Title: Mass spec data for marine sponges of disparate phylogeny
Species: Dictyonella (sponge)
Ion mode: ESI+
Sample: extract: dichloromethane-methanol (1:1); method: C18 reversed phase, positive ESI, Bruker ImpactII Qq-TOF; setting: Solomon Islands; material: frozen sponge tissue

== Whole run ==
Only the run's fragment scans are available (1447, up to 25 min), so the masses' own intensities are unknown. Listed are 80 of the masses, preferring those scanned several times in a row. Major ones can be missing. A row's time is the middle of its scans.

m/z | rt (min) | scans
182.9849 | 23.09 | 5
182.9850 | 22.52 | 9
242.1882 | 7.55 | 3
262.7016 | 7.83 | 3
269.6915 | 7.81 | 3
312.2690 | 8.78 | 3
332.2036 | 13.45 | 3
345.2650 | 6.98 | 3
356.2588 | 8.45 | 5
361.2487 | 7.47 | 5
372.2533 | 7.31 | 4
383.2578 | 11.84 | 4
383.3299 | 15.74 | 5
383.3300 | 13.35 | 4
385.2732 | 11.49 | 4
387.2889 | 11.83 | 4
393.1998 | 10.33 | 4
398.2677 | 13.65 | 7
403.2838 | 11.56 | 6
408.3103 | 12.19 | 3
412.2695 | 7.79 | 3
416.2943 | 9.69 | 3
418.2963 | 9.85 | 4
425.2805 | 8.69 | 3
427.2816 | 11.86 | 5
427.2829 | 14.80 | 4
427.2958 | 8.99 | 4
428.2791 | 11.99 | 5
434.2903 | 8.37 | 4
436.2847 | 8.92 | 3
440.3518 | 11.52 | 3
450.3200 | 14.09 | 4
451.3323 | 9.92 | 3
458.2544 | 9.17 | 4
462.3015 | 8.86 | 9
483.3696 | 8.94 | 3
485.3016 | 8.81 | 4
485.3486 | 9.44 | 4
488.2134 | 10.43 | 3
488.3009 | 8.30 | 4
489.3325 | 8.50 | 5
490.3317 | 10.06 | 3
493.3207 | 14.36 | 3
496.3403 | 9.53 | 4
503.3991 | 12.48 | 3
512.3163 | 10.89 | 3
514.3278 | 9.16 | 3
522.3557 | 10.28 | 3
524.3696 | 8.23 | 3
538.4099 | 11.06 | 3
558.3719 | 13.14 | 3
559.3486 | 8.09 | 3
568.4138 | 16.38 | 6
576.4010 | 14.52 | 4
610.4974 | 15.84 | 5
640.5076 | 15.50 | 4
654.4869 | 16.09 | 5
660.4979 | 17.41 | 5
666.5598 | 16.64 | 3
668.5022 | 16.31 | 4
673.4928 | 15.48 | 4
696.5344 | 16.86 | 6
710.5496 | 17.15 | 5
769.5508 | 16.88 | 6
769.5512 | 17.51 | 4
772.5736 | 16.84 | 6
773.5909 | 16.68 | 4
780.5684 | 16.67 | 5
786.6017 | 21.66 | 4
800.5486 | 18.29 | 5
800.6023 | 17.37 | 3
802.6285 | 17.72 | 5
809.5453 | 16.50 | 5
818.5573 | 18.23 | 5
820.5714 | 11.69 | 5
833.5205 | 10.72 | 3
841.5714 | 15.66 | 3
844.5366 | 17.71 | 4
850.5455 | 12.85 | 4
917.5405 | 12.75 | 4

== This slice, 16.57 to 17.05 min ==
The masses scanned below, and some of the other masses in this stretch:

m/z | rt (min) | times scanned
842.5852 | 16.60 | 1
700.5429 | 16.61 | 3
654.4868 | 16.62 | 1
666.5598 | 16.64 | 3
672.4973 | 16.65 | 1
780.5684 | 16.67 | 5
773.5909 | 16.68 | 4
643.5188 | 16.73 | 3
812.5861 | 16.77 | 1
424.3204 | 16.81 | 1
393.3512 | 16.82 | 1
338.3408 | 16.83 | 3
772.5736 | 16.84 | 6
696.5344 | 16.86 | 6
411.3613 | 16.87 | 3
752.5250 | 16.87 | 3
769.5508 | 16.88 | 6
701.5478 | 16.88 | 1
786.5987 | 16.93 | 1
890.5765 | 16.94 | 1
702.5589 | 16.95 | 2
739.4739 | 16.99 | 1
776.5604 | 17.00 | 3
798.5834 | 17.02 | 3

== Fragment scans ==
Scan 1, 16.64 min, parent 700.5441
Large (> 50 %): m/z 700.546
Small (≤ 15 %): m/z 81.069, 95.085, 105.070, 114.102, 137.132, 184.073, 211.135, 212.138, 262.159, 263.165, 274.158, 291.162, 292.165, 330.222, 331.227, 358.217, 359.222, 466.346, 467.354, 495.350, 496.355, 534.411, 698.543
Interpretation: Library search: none. Formula: undetermined. Small ions: 105.070 C8H9+.

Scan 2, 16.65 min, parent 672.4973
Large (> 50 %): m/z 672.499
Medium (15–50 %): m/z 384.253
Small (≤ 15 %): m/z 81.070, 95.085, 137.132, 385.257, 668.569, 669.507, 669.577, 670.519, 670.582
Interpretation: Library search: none. Formula: undetermined. Small ions: 95.085 C7H11+, 81.070 C6H9+.

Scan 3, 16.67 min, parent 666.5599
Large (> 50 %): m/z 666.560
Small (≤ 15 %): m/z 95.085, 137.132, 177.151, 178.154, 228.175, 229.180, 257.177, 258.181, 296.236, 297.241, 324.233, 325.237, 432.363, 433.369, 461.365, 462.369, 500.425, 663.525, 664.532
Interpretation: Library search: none. Formula: undetermined. Small ions: 95.085 C7H11+.

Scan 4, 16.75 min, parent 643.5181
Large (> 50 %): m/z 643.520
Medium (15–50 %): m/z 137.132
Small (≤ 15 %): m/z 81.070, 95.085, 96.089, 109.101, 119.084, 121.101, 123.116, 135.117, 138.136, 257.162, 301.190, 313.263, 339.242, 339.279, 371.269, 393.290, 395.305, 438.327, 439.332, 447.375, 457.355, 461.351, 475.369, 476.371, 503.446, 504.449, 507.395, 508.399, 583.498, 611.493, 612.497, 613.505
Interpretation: Ion C43H67N2O2+, likely [M+H]+ of C43H66N2O2; structure open. Estimated probability 0.85. Class: Prenol lipids.
Fragment ions:
643.520: C43H67N2O2+ precursor
613.505: C42H65N2O+ (loss of CH2O)
611.493: C42H63N2O+ (loss of CH4O)
583.498: C41H63N2+ (loss of C2H4O2)
507.395: C33H51N2O2+ (loss of C10H16)
475.369: C32H47N2O+ (loss of C11H20O)
461.351: C31H45N2O+ (loss of C12H22O)
457.355: C32H45N2+ (loss of C11H22O2)
447.375: C31H47N2+ (loss of C12H20O2)
439.332: C28H43N2O2+
395.305: C26H39N2O+
393.290: C26H37N2O+
371.269: C23H35N2O2+
339.279: C23H35N2+
339.242: C22H31N2O+
313.263: C21H33N2+
301.190: C18H25N2O2+
135.117: C10H15+
123.116: C9H15+
121.101: C9H13+
119.084: C9H11+
109.101: C8H13+
95.085: C7H11+
81.070: C6H9+

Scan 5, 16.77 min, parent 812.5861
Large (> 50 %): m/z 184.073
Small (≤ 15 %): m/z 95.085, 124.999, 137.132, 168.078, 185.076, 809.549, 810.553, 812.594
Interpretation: Best ion formula, uncertain: C45H83NO9P+.
Fragment ions:
184.073: C5H15NO4P+
168.078: C5H15NO3P+
95.085: C7H11+

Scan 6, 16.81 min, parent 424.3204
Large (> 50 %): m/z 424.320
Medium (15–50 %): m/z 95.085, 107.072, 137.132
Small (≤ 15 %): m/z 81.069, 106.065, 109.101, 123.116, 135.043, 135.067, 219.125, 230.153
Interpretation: Best ion formula, uncertain: C28H42NO2+. Estimated probability 0.58.
Fragment ions:
424.320: C28H42NO2+ precursor
230.153: C15H20NO+ (loss of C13H22O)
135.043: C8H7O2+
123.116: C9H15+
109.101: C8H13+
106.065: C7H8N+
95.085: C7H11+
81.069: C6H9+

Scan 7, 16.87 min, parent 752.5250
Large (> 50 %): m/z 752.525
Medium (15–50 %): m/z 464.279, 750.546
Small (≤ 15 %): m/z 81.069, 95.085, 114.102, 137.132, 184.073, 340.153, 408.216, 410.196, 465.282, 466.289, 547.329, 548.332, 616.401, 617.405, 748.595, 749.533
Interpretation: Best ion formula, uncertain: C42H75NO8P+. This scan alone may not settle the call. Estimated probability 0.73.
Fragment ions:
752.525: C42H75NO8P+ precursor
616.401: C32H59NO8P+ (loss of C10H16)
548.332: C27H51NO8P+
466.289: C22H45NO7P+
464.279: C22H43NO7P+
184.073: C5H15NO4P+
95.085: C7H11+
81.069: C6H9+

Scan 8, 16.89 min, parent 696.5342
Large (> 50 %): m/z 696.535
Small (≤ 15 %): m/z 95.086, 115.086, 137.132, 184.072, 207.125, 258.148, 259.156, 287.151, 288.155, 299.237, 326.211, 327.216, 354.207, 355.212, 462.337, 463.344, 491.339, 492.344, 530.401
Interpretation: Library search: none. Formula: undetermined. Small ions: 115.086 C5H11N2O+, 95.086 C7H11+.

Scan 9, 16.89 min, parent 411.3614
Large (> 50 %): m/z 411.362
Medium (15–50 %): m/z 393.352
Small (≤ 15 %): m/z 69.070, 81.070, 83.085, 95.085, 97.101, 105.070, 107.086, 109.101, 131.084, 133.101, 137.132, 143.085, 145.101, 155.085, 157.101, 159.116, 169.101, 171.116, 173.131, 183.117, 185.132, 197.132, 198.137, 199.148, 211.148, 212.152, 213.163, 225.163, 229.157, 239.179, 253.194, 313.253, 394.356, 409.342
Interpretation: Ion formula C29H47O+; adduct and structure open. Estimated probability 0.99. Class: Steroids and steroid derivatives.
Fragment ions:
411.362: C29H47O+ precursor
393.352: C29H45+ (loss of H2O)
313.253: C22H33O+ (loss of C7H14)
253.194: C19H25+ (loss of C10H22O)
239.179: C18H23+ (loss of C11H24O)
229.157: C16H21O+ (loss of C13H26)
225.163: C17H21+ (loss of C12H26O)
213.163: C16H21+ (loss of C13H26O)
211.148: C16H19+
199.148: C15H19+
197.132: C15H17+
185.132: C14H17+
183.117: C14H15+
173.131: C13H17+
171.116: C13H15+
169.101: C13H13+
159.116: C12H15+
157.101: C12H13+
155.085: C12H11+
145.101: C11H13+
143.085: C11H11+
133.101: C10H13+
131.084: C10H11+
109.101: C8H13+
107.086: C8H11+
105.070: C8H9+
97.101: C7H13+
95.085: C7H11+
83.085: C6H11+
81.070: C6H9+
69.070: C5H9+

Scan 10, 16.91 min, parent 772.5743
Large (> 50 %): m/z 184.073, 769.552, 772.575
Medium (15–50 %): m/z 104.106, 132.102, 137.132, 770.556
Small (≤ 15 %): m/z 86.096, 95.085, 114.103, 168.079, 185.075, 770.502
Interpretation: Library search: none. Formula: undetermined. Small ions: 104.106 C5H14NO+, 95.085 C7H11+. Commonly read as 104.106 (choline), though other structures fit.

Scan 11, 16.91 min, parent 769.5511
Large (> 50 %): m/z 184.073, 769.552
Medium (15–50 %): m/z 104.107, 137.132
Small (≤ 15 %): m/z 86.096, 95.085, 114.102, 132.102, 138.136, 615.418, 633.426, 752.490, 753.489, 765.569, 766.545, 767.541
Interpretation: Best ion formula, uncertain: C42H78N2O8P+. Another ion of the same compound would help confirm this. Estimated probability 0.70.
Fragment ions:
769.552: C42H78N2O8P+ precursor
633.426: C32H62N2O8P+ (loss of C10H16)
184.073: C5H15NO4P+
132.102: C6H14NO2+
104.107: C5H14NO+
95.085: C7H11+
86.096: C5H12N+

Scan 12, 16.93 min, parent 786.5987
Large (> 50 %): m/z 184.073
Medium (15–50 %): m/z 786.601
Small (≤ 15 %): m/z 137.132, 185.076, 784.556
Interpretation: PC 36:2, C44H84NO8P, [M+H]+; phosphatidylcholine by its class-specific fragments.
Fragment ions:
786.601: C44H85NO8P+ precursor
184.073: C5H15NO4P+

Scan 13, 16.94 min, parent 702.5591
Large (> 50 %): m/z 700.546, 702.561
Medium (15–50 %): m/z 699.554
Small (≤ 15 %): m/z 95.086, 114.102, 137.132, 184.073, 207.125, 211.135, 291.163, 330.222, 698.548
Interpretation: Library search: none. Formula: undetermined. Small ions: 95.086 C7H11+.

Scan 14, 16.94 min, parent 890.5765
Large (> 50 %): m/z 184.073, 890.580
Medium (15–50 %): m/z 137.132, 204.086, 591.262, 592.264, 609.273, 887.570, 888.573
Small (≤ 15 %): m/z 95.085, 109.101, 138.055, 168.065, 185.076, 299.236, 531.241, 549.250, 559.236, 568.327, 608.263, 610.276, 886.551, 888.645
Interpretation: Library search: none. Formula: undetermined. Small ions: 95.085 C7H11+.

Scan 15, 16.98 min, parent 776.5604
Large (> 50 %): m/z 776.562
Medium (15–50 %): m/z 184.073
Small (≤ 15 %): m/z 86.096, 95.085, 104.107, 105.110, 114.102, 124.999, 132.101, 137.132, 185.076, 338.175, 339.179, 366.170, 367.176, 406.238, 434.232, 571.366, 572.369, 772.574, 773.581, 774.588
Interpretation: Best ion formula, uncertain: C45H79NO7P+. Estimated probability 0.84. Class: Glycerophospholipids. This scan alone may not settle the call.
Fragment ions:
776.562: C45H79NO7P+ precursor
184.073: C5H15NO4P+
132.101: C6H14NO2+
124.999: C2H6O4P+
104.107: C5H14NO+
95.085: C7H11+
86.096: C5H12N+

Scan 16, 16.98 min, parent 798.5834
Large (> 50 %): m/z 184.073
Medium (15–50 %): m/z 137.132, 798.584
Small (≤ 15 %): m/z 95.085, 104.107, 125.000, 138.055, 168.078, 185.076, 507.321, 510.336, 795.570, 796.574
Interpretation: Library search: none. Formula: undetermined. Small ions: 104.107 C5H14NO+, 95.085 C7H11+.

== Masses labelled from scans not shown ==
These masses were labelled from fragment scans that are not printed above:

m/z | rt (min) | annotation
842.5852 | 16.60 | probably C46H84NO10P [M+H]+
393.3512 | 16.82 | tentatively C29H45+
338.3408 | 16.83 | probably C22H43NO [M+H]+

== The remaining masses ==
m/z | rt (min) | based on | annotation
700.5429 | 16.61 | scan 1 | no label
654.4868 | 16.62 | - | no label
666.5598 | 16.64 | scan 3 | no label
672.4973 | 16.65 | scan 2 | no label
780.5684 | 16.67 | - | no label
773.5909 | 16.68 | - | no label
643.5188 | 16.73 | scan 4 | probably C43H66N2O2 [M+H]+
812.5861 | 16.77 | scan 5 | tentatively C45H83NO9P+
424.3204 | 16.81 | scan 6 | tentatively C28H42NO2+
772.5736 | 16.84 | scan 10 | no label
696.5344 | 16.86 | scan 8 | no label
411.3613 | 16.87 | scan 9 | C29H47O+
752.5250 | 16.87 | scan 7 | tentatively C42H75NO8P+
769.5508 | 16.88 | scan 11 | tentatively C42H78N2O8P+
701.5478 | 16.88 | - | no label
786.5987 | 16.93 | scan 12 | PC 36:2, C44H84NO8P [M+H]+
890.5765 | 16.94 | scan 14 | no label
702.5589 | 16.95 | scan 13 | no label
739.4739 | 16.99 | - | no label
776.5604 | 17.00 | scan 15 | tentatively C45H79NO7P+
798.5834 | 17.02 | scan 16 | no label